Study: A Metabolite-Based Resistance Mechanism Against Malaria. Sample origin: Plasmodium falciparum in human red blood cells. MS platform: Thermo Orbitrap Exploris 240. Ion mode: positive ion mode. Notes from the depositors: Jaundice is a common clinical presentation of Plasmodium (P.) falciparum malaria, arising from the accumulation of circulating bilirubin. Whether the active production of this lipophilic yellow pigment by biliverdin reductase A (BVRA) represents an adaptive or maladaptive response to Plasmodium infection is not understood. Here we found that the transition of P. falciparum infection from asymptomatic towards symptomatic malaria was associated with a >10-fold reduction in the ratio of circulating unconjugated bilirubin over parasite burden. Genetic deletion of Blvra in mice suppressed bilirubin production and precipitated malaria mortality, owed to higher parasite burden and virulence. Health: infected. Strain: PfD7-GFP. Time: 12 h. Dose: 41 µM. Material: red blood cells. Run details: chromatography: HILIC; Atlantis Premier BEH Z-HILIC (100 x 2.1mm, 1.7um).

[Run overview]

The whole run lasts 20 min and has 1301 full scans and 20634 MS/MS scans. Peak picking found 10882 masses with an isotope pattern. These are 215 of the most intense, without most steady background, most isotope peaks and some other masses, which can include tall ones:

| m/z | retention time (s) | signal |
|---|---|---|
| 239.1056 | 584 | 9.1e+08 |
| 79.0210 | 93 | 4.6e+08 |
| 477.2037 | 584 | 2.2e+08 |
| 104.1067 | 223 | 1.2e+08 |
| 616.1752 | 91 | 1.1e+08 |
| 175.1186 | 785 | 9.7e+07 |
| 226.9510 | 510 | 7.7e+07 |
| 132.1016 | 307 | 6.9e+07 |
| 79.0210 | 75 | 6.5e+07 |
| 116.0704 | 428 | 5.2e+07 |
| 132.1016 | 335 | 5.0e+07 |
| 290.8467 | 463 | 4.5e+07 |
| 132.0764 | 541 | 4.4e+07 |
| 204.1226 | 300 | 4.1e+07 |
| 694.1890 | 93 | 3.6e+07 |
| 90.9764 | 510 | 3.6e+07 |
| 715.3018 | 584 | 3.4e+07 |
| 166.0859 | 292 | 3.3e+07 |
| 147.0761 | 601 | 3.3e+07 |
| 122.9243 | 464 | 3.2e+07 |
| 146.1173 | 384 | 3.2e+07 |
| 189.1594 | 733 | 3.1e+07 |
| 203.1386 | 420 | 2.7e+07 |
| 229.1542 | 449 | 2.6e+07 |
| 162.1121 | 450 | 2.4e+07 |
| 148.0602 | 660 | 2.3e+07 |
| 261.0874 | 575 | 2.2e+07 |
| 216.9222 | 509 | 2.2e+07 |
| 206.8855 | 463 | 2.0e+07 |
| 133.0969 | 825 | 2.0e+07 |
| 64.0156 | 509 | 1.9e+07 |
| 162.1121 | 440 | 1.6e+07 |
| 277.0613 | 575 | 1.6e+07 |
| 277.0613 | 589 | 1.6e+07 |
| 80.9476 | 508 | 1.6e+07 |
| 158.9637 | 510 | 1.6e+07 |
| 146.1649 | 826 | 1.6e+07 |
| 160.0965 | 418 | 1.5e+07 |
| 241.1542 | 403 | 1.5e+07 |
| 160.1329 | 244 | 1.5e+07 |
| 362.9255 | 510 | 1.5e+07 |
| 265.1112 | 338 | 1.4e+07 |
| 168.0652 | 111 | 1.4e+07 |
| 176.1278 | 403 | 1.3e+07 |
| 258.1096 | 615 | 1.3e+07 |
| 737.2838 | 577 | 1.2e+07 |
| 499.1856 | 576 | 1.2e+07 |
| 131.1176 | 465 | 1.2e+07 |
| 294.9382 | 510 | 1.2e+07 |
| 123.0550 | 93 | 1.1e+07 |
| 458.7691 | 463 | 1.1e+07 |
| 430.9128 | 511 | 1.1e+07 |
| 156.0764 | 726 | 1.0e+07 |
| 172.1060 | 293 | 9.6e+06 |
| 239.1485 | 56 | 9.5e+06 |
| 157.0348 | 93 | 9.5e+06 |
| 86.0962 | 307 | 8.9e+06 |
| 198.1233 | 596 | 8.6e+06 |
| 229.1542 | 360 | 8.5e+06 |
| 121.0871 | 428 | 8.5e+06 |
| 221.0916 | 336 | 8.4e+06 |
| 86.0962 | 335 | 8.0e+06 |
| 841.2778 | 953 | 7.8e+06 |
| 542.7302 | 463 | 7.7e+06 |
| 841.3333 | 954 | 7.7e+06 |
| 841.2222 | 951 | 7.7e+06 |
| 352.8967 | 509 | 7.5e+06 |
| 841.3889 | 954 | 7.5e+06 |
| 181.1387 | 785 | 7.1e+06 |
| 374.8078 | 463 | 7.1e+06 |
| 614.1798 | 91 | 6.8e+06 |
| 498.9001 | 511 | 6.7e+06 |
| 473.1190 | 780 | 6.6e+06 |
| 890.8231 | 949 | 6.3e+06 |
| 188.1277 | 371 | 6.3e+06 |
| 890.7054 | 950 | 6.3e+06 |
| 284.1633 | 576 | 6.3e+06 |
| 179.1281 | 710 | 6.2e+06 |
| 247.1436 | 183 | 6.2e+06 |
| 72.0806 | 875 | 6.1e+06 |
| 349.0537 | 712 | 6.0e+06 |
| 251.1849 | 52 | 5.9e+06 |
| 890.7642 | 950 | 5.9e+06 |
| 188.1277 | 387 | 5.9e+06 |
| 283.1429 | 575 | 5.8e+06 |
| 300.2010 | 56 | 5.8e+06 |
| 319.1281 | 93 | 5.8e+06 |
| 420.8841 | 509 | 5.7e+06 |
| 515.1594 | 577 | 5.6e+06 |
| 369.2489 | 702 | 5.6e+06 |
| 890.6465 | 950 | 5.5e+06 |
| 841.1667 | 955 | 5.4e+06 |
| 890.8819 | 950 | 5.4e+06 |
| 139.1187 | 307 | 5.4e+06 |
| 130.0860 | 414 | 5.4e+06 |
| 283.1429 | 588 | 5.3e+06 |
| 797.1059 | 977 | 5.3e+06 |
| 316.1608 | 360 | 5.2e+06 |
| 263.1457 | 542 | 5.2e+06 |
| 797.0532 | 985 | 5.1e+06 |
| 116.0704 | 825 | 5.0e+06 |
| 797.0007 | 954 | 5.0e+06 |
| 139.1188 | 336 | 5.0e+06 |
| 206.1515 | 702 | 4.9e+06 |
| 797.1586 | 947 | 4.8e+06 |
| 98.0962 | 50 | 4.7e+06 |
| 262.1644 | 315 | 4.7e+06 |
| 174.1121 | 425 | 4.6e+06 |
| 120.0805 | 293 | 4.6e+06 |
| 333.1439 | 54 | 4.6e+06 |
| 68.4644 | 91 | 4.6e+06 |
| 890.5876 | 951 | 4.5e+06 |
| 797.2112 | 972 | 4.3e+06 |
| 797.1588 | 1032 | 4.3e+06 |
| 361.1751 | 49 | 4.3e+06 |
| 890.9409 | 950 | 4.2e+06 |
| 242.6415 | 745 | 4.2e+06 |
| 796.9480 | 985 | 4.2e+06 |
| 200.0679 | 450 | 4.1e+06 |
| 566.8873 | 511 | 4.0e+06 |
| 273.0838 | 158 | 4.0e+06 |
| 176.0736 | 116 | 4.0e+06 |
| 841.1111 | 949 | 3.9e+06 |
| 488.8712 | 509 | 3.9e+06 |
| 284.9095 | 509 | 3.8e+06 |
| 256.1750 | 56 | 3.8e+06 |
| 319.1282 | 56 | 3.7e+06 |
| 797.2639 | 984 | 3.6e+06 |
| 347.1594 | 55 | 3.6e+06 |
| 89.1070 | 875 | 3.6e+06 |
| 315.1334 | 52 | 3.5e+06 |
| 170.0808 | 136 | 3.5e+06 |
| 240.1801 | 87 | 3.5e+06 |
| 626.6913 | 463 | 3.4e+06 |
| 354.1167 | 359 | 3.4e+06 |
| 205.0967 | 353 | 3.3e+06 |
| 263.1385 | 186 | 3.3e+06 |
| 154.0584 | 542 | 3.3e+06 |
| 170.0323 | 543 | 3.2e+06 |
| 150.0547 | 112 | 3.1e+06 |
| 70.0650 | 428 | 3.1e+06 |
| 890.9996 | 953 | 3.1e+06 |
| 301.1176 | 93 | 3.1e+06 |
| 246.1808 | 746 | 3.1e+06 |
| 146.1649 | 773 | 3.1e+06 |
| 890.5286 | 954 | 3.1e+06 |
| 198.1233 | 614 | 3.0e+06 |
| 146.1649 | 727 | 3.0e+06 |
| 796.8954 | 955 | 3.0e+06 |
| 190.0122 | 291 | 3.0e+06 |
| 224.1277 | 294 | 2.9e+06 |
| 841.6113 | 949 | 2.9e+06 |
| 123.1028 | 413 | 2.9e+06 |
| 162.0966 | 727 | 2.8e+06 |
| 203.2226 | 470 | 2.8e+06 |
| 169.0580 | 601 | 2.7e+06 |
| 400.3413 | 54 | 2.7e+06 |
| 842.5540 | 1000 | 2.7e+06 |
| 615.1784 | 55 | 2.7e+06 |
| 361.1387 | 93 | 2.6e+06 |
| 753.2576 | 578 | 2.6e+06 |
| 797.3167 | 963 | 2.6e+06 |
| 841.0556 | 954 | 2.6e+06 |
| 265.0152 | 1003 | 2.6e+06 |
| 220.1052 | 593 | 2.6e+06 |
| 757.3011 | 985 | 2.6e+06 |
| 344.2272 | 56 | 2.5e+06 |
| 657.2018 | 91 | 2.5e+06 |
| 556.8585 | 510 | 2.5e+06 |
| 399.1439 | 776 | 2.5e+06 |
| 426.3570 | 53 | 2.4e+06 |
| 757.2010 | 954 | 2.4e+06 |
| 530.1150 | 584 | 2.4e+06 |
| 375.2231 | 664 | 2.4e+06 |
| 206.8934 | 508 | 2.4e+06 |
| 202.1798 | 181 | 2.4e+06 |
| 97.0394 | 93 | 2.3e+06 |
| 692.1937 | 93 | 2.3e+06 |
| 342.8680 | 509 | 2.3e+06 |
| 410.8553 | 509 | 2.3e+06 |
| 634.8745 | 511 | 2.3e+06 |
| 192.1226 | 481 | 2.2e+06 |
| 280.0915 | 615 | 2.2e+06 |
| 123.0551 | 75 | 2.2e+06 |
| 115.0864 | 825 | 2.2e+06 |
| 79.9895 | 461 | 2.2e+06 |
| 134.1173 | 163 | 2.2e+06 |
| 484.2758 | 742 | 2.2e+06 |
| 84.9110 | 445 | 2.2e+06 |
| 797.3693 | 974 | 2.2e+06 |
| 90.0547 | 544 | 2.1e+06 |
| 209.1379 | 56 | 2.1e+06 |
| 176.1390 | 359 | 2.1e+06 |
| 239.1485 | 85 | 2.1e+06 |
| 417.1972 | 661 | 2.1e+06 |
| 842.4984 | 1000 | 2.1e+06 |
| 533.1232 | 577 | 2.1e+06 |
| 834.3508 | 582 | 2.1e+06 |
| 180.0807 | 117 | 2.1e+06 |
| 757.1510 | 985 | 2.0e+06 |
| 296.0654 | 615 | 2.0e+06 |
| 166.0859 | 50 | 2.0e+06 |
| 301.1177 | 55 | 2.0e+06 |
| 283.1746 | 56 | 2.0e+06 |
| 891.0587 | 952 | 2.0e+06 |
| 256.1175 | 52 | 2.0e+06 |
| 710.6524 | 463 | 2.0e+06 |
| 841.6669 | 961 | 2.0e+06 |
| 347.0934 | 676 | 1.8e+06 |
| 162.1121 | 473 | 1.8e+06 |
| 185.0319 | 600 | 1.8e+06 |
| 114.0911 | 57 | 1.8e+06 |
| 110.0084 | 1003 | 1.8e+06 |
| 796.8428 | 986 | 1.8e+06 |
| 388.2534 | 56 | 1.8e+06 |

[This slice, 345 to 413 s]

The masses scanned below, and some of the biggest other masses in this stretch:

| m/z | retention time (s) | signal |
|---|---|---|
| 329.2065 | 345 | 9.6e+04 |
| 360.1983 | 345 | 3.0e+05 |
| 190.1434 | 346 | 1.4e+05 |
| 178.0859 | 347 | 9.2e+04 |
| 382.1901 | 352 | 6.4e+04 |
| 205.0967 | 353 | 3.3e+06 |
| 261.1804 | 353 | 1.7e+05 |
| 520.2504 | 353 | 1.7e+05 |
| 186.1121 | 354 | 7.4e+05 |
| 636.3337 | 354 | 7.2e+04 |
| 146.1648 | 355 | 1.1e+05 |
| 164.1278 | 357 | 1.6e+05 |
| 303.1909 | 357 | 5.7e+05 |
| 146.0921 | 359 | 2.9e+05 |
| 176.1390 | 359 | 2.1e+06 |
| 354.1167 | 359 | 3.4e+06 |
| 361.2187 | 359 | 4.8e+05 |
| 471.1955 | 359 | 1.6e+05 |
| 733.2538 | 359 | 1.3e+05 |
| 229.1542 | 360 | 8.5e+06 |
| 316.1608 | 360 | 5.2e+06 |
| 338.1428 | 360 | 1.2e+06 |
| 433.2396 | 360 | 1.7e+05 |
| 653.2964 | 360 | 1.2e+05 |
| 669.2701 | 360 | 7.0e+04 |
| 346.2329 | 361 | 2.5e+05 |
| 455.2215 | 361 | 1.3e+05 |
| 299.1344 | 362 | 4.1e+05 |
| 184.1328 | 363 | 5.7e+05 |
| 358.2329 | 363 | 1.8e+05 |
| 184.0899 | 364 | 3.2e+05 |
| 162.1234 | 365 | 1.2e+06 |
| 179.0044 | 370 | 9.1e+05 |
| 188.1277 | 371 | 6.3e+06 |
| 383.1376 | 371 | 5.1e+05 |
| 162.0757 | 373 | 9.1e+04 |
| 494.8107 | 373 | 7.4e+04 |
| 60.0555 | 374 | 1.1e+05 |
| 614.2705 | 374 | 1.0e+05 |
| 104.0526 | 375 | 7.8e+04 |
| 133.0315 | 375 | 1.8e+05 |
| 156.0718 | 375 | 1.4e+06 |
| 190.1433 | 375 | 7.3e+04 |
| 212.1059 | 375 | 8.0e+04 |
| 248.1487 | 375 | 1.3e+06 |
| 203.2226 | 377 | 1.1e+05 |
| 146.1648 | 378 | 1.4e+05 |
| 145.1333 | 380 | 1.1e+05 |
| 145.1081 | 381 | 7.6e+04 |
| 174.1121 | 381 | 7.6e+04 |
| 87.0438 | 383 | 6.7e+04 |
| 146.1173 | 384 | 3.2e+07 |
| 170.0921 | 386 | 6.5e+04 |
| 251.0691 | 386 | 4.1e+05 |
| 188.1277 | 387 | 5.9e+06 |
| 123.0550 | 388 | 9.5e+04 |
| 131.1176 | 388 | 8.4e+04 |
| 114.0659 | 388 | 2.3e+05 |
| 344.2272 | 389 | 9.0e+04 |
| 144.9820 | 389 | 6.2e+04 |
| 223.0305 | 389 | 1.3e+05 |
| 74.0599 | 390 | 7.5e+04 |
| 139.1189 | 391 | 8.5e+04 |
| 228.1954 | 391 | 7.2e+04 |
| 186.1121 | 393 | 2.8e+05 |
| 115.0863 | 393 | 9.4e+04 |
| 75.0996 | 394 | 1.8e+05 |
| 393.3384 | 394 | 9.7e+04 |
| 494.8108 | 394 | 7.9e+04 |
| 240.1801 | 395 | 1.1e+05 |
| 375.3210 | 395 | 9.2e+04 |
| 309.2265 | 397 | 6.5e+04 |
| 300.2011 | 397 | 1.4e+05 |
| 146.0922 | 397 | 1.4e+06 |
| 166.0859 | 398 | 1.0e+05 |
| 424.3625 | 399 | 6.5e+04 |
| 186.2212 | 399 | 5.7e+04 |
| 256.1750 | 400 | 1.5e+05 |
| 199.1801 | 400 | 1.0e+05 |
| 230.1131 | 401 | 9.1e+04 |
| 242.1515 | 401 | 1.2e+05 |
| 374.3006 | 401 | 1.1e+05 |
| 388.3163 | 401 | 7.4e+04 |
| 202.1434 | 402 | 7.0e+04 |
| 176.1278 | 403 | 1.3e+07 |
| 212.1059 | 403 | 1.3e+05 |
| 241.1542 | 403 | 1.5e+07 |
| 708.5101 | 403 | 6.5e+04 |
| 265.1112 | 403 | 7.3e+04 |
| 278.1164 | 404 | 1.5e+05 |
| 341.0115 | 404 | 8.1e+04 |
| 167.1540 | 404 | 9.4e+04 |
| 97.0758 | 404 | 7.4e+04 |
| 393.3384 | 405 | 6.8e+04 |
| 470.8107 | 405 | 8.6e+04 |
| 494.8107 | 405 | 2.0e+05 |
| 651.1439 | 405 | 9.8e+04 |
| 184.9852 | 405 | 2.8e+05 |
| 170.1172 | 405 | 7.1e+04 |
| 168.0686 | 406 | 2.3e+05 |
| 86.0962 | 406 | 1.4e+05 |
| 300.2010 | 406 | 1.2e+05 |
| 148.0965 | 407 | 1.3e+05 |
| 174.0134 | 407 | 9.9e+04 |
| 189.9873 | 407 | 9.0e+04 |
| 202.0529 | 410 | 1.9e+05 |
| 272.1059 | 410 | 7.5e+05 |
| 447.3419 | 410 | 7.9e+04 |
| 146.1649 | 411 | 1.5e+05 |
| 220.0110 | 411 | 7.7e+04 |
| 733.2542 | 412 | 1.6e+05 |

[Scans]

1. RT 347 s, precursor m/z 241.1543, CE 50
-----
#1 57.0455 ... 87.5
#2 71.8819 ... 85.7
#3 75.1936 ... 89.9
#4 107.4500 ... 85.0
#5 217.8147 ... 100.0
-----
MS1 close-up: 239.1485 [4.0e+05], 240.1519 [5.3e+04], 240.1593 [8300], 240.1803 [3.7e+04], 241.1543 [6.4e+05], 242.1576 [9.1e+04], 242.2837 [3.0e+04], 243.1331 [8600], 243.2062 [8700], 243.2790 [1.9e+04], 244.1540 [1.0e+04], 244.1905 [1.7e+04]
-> Composition C12H21N2O3+; not identified further. This scan alone may not settle the call. Some main peaks are unassigned, so the spectrum may be mixed.

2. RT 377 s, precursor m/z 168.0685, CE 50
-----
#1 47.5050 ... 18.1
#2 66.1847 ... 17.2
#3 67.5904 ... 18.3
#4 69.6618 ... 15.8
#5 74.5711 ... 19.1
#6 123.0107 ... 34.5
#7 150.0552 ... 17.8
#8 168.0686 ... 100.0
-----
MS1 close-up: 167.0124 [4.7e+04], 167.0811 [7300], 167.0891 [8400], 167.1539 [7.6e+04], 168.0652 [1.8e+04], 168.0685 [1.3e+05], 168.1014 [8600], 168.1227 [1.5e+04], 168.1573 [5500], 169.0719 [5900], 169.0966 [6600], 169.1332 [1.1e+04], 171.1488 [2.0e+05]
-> Composition C5H14NO3S+; not identified further. This scan alone may not settle the call.

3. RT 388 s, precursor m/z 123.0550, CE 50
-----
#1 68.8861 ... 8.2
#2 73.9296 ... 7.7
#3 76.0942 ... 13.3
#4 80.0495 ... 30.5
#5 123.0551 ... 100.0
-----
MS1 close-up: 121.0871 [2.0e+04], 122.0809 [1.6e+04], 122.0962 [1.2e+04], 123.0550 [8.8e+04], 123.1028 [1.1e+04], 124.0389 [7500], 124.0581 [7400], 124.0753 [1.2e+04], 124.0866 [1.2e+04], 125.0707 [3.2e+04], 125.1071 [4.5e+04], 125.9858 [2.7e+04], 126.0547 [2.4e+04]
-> Likely formula C6H6N2O ([M+H]+, ion C6H7N2O+). Confidence 0.83.
Structure candidates for C6H6N2O [M+H]+, most likely first: Nicotinamide, NC(=O)c1cccnc1, p=0.43; Isonicotinamide, NC(=O)c1ccncc1, p=0.10; 4H-pyrrolo[1,2-e][1,2,5]oxadiazine, C1=NOc2cccn2C1, p=0.06; other, p=0.41
Annotated peaks: 123.0551 C6H7N2O+ precursor; 80.0495 C5H6N+ (loss of HNCO)

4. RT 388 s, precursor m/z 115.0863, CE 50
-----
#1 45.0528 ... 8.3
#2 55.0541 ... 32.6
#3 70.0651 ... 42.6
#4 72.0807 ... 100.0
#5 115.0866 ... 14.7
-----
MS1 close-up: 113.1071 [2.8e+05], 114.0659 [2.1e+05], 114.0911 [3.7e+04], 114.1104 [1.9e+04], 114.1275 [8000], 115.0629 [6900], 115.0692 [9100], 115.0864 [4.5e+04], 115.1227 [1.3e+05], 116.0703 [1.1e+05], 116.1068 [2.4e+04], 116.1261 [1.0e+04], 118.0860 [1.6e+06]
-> Likely formula C5H10N2O ([M+H]+, ion C5H11N2O+). Confidence 0.89. The spectrum may be mixed.
Annotated peaks: 115.0866 C5H11N2O+ precursor; 72.0807 C4H10N+ (loss of HNCO); 70.0651 C4H8N+ (loss of CH3NO); 55.0541 C4H7+ (loss of CH4N2O)

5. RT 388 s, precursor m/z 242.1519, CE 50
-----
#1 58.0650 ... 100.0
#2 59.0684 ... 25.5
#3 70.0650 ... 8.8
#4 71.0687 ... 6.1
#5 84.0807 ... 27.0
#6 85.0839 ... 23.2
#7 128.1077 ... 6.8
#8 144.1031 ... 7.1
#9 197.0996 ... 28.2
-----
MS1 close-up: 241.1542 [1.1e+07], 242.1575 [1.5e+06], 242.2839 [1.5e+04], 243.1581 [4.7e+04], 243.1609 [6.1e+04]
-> Low-mass fragments fit 84.0807 C5H10N+, 70.0650 C4H8N+, 58.0650 C3H8N+. Commonly read as 84.0807 (lysine or pipecolate immonium), though other structures fit. The spectrum may be mixed.

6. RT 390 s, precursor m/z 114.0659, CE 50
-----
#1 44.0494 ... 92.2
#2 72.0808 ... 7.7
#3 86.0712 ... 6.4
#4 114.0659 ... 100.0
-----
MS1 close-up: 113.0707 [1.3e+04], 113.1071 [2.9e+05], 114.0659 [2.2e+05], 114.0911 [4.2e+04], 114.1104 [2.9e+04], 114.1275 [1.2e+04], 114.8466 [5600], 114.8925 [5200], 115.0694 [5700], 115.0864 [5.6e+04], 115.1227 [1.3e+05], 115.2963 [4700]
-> Likely Creatinine, CN1CC(=O)NC1=N (C4H7N3O, [M+H]+). Confidence 0.87.
Structure candidates for C4H7N3O [M+H]+, most likely first: Creatinine, CN1CC(=O)NC1=N, p=0.87; other, p=0.13
Annotated peaks: 114.0659 C4H8N3O+ precursor; 86.0712 C3H8N3+ (loss of CO); 44.0494 C2H6N+ (loss of C2H2N2O)

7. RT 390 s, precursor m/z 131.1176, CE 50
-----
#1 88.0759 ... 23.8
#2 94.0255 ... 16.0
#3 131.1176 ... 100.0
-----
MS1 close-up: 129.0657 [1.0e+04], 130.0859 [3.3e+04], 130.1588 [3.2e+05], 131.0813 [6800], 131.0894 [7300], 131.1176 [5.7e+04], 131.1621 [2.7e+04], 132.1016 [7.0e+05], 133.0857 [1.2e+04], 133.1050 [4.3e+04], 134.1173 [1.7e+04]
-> Composition C6H15N2O+; not identified further. This scan alone may not settle the call. Confidence 0.98.
Annotated peaks: 131.1176 C6H15N2O+ precursor; 88.0759 C4H10NO+ (loss of C2H5N)

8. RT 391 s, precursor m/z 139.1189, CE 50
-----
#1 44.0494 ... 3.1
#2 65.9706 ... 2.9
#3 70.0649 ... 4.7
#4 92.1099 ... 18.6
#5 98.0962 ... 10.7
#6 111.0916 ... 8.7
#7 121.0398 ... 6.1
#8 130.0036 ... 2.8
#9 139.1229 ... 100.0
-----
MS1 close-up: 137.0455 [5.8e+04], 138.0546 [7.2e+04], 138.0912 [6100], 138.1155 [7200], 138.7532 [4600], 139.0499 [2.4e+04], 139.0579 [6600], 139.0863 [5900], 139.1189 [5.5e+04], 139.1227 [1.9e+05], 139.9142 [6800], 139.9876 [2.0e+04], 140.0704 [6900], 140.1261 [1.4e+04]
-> Low-mass fragments fit 44.0494 C2H6N+. The spectrum may be mixed.

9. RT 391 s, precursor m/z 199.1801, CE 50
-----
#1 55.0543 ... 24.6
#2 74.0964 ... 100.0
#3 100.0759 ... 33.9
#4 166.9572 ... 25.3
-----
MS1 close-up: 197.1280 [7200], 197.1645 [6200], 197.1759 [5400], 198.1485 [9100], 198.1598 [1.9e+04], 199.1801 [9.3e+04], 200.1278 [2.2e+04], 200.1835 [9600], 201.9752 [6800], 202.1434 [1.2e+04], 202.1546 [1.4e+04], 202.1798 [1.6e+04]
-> Tentatively 3-cyclohexyl-1,1-diethylurea, CCN(CC)C(=O)NC1CCCCC1 (C11H22N2O, [M+H]+). Confidence 0.54. Class: Organic carbonic acids and derivatives.
Structure candidates for C11H22N2O [M+H]+, most likely first: 3-cyclohexyl-1,1-diethylurea, CCN(CC)C(=O)NC1CCCCC1, p=0.54; other, p=0.46
Annotated peaks: 100.0759 C5H10NO+ (loss of C6H13N); 74.0964 C4H12N+; 55.0543 C4H7+

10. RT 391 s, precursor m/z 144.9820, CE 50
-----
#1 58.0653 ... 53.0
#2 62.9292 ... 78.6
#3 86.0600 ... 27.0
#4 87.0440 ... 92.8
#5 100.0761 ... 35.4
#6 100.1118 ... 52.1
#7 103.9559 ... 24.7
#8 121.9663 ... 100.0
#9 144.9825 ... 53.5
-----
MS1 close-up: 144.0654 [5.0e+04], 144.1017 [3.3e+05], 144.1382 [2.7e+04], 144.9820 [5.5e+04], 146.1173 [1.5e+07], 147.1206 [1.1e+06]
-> Reads as inorganic or metal-containing ion. This scan alone may not settle the call. Confidence 0.78. The spectrum may be mixed.

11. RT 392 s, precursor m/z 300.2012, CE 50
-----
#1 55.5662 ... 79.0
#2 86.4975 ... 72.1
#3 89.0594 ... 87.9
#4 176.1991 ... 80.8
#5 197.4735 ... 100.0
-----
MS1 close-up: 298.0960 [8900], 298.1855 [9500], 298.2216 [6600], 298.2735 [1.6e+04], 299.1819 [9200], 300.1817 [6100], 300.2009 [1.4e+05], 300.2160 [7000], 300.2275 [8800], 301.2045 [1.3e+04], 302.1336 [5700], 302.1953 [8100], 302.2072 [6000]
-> Ion formula probably C12H30NO7+. Another ion of the same compound would help confirm this. Some main peaks are unassigned, so the spectrum may be mixed.

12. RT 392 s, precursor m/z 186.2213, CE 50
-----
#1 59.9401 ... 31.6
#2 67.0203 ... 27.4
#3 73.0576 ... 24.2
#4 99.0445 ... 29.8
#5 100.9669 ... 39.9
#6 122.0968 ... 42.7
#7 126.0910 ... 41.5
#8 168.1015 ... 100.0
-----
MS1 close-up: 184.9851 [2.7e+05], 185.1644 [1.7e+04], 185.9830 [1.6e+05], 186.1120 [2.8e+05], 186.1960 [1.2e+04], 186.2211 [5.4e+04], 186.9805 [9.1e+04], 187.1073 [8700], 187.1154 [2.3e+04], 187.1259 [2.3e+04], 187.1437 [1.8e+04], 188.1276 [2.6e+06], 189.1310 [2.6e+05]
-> Ion formula probably C12H28N+. Some main peaks are unassigned, so the spectrum may be mixed. The spectrum may be mixed.

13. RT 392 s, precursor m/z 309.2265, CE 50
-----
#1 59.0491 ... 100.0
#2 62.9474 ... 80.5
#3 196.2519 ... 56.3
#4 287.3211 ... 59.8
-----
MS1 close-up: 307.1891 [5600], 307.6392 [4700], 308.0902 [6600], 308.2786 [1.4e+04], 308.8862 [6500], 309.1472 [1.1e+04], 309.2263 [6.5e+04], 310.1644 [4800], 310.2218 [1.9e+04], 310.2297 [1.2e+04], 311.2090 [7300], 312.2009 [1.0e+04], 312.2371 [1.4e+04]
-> Ion formula probably C15H33O6+. Some main peaks are unassigned, so the spectrum may be mixed.

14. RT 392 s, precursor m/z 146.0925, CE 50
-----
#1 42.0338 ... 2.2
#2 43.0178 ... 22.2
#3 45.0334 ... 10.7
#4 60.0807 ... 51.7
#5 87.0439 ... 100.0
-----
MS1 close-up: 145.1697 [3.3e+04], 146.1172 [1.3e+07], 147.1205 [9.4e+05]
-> Tentatively 4-guanidinobutanoic acid, NC(N)=NCCCC(=O)O (C5H11N3O2, [M+H]+). Confidence 0.63. The spectrum may be mixed.
Structure candidates for C5H11N3O2 [M+H]+, most likely first: 4-guanidinobutanoic acid, NC(N)=NCCCC(=O)O, p=0.63; other, p=0.37
Annotated peaks: 87.0439 C4H7O2+ (loss of CH5N3); 60.0807 C3H10N+ (loss of C2H2N2O2); 45.0334 C2H5O+; 43.0178 C2H3O+

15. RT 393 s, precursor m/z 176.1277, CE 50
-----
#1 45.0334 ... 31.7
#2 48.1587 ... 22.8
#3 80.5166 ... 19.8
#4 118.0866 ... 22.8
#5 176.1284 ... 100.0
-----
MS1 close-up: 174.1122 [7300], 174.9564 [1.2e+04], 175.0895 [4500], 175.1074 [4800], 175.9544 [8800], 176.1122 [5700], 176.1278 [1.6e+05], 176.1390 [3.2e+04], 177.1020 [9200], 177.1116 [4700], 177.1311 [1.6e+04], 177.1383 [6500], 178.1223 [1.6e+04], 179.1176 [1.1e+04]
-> Composition C8H18NO3+; not identified further. This scan alone may not settle the call. Confidence 0.97.
Structure candidates for C8H17NO3 [M+H]+, most likely first: (2-carboxy-3-methoxypropyl)-trimethylazanium, COCC(C[N+](C)(C)C)C(=O)[O-], p=0.29; other, p=0.71
Annotated peaks: 176.1284 C8H18NO3+ precursor; 118.0866 C5H12NO2+ (loss of C3H6O); 45.0334 C2H5O+

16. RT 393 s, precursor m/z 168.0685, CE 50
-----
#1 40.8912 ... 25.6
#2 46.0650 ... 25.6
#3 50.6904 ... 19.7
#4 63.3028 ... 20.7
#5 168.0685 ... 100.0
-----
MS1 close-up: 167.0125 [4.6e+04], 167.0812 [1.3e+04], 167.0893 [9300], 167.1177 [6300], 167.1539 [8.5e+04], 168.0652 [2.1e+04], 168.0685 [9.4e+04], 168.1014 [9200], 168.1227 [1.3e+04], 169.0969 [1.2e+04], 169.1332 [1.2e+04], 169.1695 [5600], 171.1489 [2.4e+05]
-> Composition C5H14NO3S+; not identified further. This scan alone may not settle the call.

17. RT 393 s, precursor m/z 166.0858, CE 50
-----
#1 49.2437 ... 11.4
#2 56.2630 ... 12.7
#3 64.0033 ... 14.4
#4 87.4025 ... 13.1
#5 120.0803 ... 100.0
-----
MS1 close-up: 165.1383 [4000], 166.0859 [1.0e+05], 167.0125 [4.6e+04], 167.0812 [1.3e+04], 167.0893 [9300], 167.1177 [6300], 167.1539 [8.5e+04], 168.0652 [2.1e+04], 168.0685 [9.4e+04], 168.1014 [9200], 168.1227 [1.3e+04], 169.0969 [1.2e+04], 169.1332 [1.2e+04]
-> Likely formula C9H11NO2 ([M+H]+, ion C9H12NO2+). This scan alone may not settle the call. Confidence 0.78.
Structure candidates for C9H11NO2 [M+H]+, most likely first: Phenylalanine, NC(Cc1ccccc1)C(=O)O, p=0.13; other, p=0.87
Annotated peaks: 120.0803 C8H10N+ (loss of CH2O2)

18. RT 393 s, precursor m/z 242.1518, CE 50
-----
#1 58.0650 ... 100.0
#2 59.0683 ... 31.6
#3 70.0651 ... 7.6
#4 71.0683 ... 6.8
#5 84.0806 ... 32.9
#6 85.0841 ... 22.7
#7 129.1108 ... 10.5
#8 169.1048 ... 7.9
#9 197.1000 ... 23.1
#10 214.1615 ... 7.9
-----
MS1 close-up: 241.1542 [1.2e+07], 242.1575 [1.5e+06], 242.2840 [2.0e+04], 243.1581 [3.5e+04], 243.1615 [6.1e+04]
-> Low-mass fragments fit 84.0806 C5H10N+, 70.0651 C4H8N+, 58.0650 C3H8N+. Commonly read as 84.0806 (lysine or pipecolate immonium), though other structures fit. The spectrum may be mixed.

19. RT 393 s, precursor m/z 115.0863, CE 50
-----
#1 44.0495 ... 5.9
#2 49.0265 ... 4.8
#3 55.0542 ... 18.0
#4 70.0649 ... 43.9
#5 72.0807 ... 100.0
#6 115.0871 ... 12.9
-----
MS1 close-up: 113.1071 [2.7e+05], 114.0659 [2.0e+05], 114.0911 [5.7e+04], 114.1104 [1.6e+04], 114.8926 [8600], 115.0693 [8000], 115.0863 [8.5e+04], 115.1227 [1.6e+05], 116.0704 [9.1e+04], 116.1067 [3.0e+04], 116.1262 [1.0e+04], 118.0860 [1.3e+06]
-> Likely formula C5H10N2O ([M+H]+, ion C5H11N2O+). Confidence 0.90. The spectrum may be mixed.
Annotated peaks: 115.0871 C5H11N2O+ precursor; 72.0807 C4H10N+ (loss of HNCO); 70.0649 C4H8N+ (loss of CH3NO); 55.0542 C4H7+ (loss of CH4N2O); 44.0495 C2H6N+ (loss of C3H5NO)

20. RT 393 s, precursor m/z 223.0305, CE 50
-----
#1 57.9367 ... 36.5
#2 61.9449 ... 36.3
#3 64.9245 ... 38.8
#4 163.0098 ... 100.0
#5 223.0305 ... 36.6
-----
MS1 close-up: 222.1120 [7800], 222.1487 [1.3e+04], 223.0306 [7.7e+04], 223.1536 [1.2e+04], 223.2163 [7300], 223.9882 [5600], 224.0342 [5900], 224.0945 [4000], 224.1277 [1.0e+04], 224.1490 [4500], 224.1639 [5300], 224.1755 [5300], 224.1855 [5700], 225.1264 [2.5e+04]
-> Reads as inorganic or metal-containing ion. Confidence 0.65.

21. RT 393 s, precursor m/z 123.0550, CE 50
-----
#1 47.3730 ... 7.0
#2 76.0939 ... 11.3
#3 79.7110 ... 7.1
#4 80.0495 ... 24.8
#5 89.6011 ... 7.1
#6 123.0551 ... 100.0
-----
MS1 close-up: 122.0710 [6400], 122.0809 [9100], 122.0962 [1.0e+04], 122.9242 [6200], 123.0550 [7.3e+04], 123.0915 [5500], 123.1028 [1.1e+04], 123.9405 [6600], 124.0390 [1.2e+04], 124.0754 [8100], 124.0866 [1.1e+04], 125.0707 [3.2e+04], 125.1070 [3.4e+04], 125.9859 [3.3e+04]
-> Composition C6H7N2O+; not identified further. This scan alone may not settle the call.

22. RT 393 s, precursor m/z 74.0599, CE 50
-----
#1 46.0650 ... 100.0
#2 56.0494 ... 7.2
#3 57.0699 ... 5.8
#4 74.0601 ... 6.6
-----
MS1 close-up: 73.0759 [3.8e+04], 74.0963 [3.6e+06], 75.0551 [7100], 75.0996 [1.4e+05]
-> Likely formula C3H7NO ([M+H]+, ion C3H8NO+). Confidence 0.98. The spectrum may be mixed.
Structure candidates for C3H7NO [M+H]+, most likely first: Dimethylformamide, CN(C)C=O, p=0.49; N-Methylacetamide, CNC(C)=O, p=0.11; other, p=0.40
Annotated peaks: 74.0601 C3H8NO+ precursor; 56.0494 C3H6N+ (loss of H2O); 46.0650 C2H8N+ (loss of CO)

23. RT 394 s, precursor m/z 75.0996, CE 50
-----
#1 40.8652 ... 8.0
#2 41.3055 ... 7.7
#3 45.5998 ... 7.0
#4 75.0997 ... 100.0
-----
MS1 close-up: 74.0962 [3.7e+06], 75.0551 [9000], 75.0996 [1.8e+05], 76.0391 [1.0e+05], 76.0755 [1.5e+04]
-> Composition C4H12N+; not identified further. What was isolated is the M+1 isotope of that ion.

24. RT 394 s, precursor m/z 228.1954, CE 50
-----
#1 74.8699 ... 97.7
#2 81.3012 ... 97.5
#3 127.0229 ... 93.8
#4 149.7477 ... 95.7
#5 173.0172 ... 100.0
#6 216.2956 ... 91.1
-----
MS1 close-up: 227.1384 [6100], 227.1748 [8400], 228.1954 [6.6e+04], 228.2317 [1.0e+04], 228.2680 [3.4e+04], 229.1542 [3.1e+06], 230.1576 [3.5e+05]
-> Ion formula probably C13H26NO2+. This scan alone may not settle the call. Some main peaks are unassigned, so the spectrum may be mixed.

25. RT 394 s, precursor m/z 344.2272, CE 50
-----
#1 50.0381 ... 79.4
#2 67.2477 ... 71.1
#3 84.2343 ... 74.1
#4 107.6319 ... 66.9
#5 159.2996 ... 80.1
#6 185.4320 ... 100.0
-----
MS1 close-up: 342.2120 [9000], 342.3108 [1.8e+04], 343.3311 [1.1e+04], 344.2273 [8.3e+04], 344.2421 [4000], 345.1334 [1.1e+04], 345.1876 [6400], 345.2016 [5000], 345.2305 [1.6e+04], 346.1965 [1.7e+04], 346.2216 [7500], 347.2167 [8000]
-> Ion formula probably C14H34NO8+. This scan alone may not settle the call. Some main peaks are unassigned, so the spectrum may be mixed.

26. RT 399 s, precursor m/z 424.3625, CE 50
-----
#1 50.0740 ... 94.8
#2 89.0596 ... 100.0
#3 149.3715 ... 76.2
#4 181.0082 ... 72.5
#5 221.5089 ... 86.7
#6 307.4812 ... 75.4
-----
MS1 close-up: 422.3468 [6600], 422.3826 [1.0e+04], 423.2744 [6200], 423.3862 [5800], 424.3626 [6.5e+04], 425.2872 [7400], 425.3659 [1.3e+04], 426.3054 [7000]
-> Tentatively Laureth-5, CCCCCCCCCCCCOCCOCCOCCOCCOCCO or a related isomer (C22H46O6, [M+NH4]+). Some main peaks are unassigned, so the spectrum may be mixed.

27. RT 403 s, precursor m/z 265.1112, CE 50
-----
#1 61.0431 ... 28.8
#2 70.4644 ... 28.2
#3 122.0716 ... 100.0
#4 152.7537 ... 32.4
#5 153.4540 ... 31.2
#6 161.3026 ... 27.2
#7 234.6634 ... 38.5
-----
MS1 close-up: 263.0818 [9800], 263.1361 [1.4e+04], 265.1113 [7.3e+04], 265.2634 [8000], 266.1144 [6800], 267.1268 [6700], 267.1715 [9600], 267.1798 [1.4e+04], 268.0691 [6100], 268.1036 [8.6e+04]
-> Ion formula probably C12H17N4OS+. This scan alone may not settle the call. Some main peaks are unassigned, so the spectrum may be mixed.

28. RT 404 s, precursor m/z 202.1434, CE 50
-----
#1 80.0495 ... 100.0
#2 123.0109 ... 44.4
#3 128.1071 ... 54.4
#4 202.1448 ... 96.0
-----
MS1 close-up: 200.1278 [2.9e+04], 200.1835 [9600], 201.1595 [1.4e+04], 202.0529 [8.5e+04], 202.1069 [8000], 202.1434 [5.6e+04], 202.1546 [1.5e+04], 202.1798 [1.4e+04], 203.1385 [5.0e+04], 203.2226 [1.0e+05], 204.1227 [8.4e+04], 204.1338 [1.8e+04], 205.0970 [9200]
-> Likely formula C10H19NO3 ([M+H]+, ion C10H20NO3+). Confidence 0.76. The spectrum may be mixed.
Annotated peaks: 202.1448 C10H20NO3+ precursor; 128.1071 C7H14NO+ (loss of C3H6O2); 80.0495 C5H6N+

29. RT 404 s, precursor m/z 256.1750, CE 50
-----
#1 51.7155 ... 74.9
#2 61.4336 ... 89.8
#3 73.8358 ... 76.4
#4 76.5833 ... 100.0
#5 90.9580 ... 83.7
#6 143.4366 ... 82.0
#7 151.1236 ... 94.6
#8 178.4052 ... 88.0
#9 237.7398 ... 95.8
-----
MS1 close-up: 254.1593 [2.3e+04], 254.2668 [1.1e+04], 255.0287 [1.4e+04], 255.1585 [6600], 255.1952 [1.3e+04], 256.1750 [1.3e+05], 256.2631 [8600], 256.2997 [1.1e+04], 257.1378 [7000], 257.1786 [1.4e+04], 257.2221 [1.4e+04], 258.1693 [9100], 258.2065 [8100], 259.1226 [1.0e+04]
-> Composition C10H26NO6+; not identified further. Another ion of the same compound would help confirm this. Some main peaks are unassigned, so the spectrum may be mixed.

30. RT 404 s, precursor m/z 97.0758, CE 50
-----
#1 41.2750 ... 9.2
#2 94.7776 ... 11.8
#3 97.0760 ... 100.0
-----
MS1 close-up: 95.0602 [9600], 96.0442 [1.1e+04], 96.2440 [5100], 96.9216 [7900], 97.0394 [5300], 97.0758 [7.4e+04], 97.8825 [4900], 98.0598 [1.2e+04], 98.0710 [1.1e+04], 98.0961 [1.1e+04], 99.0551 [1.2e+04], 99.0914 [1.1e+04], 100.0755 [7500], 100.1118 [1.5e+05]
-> Composition C5H9N2+; not identified further. This scan alone may not settle the call.

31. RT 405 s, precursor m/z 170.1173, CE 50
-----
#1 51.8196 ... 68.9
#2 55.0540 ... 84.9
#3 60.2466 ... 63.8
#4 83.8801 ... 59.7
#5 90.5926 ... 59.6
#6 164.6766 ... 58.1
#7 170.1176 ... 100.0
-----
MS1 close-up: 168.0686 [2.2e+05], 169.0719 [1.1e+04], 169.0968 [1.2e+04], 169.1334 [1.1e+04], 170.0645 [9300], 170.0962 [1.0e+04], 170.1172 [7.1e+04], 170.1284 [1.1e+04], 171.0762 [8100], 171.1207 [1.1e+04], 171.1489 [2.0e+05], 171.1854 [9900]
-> Ion formula probably C9H16NO2+. This scan alone may not settle the call. Some main peaks are unassigned, so the spectrum may be mixed.

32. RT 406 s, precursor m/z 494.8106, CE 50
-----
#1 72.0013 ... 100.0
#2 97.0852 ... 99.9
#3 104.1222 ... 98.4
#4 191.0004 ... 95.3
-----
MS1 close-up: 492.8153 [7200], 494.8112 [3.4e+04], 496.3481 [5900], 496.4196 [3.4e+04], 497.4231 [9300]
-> Reads as inorganic or metal-containing ion. This scan alone may not settle the call. Confidence 0.78.

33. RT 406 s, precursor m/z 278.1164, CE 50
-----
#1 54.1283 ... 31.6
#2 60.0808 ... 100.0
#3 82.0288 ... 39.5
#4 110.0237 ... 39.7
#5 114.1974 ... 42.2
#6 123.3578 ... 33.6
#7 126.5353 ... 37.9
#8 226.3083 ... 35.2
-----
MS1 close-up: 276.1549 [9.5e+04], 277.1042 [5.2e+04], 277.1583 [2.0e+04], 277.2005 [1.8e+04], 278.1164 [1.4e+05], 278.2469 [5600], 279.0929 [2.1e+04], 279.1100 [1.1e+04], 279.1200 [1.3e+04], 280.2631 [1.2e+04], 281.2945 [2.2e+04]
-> Ion formula probably C10H20N3O4S+. Some main peaks are unassigned, so the spectrum may be mixed.

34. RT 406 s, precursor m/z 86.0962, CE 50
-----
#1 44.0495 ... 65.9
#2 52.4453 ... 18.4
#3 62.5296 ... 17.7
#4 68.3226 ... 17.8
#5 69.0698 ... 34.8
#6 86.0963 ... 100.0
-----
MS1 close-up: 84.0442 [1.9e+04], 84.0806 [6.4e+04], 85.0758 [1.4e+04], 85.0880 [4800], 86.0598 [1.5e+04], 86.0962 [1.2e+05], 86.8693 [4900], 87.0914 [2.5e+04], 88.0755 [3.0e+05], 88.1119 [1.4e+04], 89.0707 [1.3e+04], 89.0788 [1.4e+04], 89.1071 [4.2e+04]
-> Composition C5H12N+; not identified further. May be an in-source fragment. Confidence 1.00.
Annotated peaks: 86.0963 C5H12N+ precursor; 69.0698 C5H9+ (loss of NH3); 44.0495 C2H6N+ (loss of C3H6)

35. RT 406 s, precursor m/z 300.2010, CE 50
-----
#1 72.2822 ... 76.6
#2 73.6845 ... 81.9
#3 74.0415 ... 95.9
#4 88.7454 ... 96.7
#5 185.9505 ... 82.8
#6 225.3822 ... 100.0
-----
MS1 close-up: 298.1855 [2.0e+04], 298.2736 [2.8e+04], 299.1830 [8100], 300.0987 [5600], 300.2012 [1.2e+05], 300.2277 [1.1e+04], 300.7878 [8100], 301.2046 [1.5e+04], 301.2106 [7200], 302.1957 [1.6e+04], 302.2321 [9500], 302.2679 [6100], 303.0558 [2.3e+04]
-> Ion formula probably C12H30NO7+. Another ion of the same compound would help confirm this. Some main peaks are unassigned, so the spectrum may be mixed.

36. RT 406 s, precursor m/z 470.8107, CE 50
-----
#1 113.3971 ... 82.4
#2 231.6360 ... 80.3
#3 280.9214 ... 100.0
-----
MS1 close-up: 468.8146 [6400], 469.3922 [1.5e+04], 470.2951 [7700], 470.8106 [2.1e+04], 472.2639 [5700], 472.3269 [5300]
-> Reads as inorganic or metal-containing ion. This scan alone may not settle the call. Confidence 0.78.

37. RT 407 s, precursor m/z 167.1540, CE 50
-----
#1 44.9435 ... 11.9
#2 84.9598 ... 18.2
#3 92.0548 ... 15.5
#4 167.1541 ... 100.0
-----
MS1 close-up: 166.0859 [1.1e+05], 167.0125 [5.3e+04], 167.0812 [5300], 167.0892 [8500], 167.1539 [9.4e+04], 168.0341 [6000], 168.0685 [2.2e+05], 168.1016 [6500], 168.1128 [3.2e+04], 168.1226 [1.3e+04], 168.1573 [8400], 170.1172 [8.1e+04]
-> Ion formula probably C10H19N2+.

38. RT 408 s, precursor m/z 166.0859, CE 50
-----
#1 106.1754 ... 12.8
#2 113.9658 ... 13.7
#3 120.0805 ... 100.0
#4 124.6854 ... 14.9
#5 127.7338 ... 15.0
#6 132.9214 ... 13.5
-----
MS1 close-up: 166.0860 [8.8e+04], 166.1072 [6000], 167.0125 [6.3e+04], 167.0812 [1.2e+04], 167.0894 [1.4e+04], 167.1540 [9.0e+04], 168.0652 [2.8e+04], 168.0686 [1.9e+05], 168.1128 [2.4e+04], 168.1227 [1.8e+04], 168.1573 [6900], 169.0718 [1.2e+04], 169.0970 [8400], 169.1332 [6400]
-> Likely formula C9H11NO2 ([M+H]+, ion C9H12NO2+). Confidence 0.85.
Structure candidates for C9H11NO2 [M+H]+, most likely first: Phenylalanine, NC(Cc1ccccc1)C(=O)O, p=0.14; other, p=0.86
Annotated peaks: 120.0805 C8H10N+ (loss of CH2O2)

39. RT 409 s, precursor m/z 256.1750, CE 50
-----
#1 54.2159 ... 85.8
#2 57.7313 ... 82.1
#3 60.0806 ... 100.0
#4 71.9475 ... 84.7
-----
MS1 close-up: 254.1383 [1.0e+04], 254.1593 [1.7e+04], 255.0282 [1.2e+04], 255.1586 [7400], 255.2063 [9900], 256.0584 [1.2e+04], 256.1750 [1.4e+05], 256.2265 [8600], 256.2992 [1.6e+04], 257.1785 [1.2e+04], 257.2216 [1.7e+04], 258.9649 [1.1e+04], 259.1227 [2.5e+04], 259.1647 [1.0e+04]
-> Composition C10H26NO6+; not identified further. Another ion of the same compound would help confirm this. Some main peaks are unassigned, so the spectrum may be mixed.

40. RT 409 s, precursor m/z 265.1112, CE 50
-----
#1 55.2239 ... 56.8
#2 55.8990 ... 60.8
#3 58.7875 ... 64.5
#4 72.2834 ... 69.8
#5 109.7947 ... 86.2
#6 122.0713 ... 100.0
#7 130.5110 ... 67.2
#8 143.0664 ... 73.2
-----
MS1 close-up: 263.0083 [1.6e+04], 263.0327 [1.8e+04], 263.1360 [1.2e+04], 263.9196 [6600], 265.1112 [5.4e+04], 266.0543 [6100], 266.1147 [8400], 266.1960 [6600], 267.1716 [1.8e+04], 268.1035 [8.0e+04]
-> Ion formula probably C12H17N4OS+. Some main peaks are unassigned, so the spectrum may be mixed.

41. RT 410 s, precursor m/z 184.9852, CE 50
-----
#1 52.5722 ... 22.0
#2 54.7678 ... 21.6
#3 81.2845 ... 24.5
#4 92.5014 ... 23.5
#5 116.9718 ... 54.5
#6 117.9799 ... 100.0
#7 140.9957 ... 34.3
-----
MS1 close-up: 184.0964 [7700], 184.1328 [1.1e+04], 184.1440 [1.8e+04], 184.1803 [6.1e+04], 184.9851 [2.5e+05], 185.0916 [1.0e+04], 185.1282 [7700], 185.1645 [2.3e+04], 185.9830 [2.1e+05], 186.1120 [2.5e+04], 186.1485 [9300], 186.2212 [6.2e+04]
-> Reads as inorganic or metal-containing ion. This scan alone may not settle the call. Confidence 0.78.

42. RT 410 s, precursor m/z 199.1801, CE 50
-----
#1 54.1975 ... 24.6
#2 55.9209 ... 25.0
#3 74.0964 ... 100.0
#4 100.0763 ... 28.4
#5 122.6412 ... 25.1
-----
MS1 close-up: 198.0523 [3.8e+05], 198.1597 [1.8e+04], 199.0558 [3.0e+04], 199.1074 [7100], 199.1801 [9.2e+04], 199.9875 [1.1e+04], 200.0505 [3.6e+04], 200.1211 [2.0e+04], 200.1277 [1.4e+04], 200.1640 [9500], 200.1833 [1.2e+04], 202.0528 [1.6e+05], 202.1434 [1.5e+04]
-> Likely formula C11H22N2O ([M+H]+, ion C11H23N2O+). Confidence 0.84.
Structure candidates for C11H22N2O [M+H]+, most likely first: 3-cyclohexyl-1,1-diethylurea, CCN(CC)C(=O)NC1CCCCC1, p=0.41; other, p=0.59
Annotated peaks: 100.0763 C5H10NO+ (loss of C6H13N); 74.0964 C4H12N+

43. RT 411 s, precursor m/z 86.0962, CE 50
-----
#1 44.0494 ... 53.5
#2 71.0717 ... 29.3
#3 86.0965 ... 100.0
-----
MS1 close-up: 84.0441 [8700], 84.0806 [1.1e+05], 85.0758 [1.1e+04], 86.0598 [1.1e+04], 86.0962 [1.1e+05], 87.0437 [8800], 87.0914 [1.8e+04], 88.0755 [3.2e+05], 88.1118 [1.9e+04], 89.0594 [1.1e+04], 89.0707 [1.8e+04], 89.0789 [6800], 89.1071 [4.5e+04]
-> Likely formula C5H11N ([M+H]+, ion C5H12N+). This scan alone may not settle the call. Confidence 0.77.
Structure candidates for C5H11N [M+H]+, most likely first: Piperidine, C1CCNCC1, p=0.21; Cyclopentylamine, NC1CCCC1, p=0.03; 2-Methylpyrrolidine, CC1CCCN1, p=0.03; other, p=0.73
Annotated peaks: 86.0965 C5H12N+ precursor; 44.0494 C2H6N+ (loss of C3H6)

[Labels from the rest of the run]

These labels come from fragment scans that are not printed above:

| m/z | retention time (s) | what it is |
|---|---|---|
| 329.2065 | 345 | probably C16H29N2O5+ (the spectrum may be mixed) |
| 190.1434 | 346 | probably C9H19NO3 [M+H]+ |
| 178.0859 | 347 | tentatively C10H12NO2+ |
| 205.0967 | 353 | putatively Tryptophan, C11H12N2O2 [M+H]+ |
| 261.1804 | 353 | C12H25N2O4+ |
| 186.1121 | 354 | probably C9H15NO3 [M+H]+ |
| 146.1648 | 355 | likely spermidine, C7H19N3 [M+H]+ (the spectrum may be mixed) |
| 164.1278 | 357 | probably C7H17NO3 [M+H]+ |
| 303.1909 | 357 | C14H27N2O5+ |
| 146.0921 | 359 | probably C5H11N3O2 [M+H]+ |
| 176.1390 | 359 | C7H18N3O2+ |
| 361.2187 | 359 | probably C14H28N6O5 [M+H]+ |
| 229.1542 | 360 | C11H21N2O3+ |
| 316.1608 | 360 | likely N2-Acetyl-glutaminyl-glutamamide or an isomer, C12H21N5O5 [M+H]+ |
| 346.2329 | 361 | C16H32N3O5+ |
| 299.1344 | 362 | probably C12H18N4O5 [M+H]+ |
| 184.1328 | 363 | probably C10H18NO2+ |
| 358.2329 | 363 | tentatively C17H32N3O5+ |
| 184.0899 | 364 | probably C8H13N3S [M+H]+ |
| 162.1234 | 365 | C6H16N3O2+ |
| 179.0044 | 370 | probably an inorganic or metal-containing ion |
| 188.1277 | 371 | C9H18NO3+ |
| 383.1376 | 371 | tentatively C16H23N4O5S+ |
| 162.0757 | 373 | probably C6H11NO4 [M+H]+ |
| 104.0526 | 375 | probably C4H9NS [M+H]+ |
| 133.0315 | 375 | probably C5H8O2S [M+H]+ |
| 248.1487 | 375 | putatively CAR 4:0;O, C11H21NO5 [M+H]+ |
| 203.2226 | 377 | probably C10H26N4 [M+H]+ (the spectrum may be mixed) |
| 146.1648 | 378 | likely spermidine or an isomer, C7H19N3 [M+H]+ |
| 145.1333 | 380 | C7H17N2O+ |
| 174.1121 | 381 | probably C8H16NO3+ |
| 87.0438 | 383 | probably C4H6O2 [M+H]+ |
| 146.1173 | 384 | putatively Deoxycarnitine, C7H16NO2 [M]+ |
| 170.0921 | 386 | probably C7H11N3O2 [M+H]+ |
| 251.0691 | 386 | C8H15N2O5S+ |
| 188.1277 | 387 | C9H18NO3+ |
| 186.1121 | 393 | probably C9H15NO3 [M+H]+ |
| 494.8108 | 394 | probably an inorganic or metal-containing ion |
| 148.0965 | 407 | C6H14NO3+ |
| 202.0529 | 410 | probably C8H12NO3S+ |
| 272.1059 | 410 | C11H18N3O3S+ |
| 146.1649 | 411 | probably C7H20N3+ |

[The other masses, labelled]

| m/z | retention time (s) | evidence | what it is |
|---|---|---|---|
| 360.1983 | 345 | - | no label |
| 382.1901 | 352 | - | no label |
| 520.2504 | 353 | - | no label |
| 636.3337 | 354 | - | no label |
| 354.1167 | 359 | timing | probably [M+K]+ of the molecule that gives 316.1608 (likely N2-Acetyl-glutaminyl-glutamamide or an isomer) |
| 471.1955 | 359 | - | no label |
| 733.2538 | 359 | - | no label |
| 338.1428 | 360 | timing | probably [M+Na]+ of the molecule that gives 316.1608 (likely N2-Acetyl-glutaminyl-glutamamide or an isomer) |
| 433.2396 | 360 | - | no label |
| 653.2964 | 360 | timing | probably [2M+Na]+ of the molecule that gives 316.1608 (likely N2-Acetyl-glutaminyl-glutamamide or an isomer) |
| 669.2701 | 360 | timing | probably [2M+K]+ of the molecule that gives 316.1608 (likely N2-Acetyl-glutaminyl-glutamamide or an isomer) |
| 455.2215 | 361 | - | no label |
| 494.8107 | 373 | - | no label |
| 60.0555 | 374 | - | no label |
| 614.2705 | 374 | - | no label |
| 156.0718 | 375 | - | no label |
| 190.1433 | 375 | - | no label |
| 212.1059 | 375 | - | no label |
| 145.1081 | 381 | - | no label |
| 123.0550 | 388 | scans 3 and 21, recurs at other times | probably C6H6N2O [M+H]+ (perhaps background, or a peak's tail) |
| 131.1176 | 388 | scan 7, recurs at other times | probably C6H15N2O+ (perhaps background, or a peak's tail) |
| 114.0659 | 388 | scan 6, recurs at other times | likely Creatinine, C4H7N3O [M+H]+ (perhaps background, or a peak's tail) |
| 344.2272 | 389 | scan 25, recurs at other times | tentatively C14H34NO8+ (the spectrum may be mixed) (perhaps background, or a peak's tail) |
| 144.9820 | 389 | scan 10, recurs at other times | probably an inorganic or metal-containing ion (perhaps background, or a peak's tail) |
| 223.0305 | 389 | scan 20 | probably an inorganic or metal-containing ion |
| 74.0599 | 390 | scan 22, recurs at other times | probably C3H7NO [M+H]+ (the spectrum may be mixed) (perhaps background, or a peak's tail) |
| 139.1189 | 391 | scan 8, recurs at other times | no label (perhaps background, or a peak's tail) |
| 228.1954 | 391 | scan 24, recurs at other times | tentatively C13H26NO2+ (the spectrum may be mixed) (perhaps background, or a peak's tail) |
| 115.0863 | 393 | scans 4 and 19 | probably C5H10N2O [M+H]+ (the spectrum may be mixed) |
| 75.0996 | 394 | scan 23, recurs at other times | perhaps an isotope peak of C4H12N+ (perhaps background, or a peak's tail) |
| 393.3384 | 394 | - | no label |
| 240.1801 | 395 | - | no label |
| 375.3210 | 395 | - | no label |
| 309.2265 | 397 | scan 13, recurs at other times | tentatively C15H33O6+ (the spectrum may be mixed) (perhaps background, or a peak's tail) |
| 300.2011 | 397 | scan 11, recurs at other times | tentatively C12H30NO7+ (the spectrum may be mixed) (perhaps background, or a peak's tail) |
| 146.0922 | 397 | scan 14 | tentatively 4-guanidinobutanoic acid, C5H11N3O2 [M+H]+ (the spectrum may be mixed) |
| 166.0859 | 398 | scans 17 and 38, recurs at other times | probably C9H11NO2 [M+H]+ (perhaps background, or a peak's tail) |
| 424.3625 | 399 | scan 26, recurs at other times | tentatively Laureth-5 or an isomer, C22H46O6 [M+NH4]+ (the spectrum may be mixed), usually a lab contaminant (perhaps background, or a peak's tail) |
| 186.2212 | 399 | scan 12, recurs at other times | tentatively C12H28N+ (the spectrum may be mixed) (perhaps background, or a peak's tail) |
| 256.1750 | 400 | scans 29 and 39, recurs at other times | probably C10H26NO6+ (the spectrum may be mixed) (perhaps background, or a peak's tail) |
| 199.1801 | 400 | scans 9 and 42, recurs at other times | tentatively 3-cyclohexyl-1,1-diethylurea, C11H22N2O [M+H]+ (perhaps background, or a peak's tail) |
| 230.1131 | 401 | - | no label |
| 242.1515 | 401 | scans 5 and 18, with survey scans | probably an isotope peak of 241.1542 |
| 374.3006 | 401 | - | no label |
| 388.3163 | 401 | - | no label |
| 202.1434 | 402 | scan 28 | probably C10H19NO3 [M+H]+ (the spectrum may be mixed) |
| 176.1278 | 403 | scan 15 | probably C8H18NO3+ |
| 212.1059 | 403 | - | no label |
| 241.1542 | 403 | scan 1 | probably C12H21N2O3+ (the spectrum may be mixed) |
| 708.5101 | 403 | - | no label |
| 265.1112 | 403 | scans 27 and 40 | tentatively C12H17N4OS+ (the spectrum may be mixed) |
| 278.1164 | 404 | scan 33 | tentatively C10H20N3O4S+ (the spectrum may be mixed) |
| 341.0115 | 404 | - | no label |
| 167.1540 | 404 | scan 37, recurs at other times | tentatively C10H19N2+ (perhaps background, or a peak's tail) |
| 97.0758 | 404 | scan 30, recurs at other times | probably C5H9N2+ (perhaps background, or a peak's tail) |
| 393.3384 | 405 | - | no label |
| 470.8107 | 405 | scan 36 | probably an inorganic or metal-containing ion |
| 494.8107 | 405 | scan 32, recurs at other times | probably an inorganic or metal-containing ion (perhaps background, or a peak's tail) |
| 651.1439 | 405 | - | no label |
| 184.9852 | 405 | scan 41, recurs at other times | probably an inorganic or metal-containing ion (perhaps background, or a peak's tail) |
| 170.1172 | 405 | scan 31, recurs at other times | tentatively C9H16NO2+ (the spectrum may be mixed) (perhaps background, or a peak's tail) |
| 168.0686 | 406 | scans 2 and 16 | probably C5H14NO3S+ |
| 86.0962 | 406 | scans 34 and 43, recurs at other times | probably C5H11N [M+H]+ (perhaps background, or a peak's tail) |
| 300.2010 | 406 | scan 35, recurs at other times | tentatively C12H30NO7+ (the spectrum may be mixed) (perhaps background, or a peak's tail) |
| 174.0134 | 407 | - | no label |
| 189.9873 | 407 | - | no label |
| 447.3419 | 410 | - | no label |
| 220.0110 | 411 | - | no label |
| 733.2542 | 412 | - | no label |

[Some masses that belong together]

- At 360 s, 5 masses probably come from one molecule, likely N2-Acetyl-glutaminyl-glutamamide or an isomer (C12H21N5O5): 316.1608 [M+H]+, 338.1428 [M+Na]+, 354.1167 [M+K]+, 653.2964 [2M+Na]+ and 669.2701 [2M+K]+.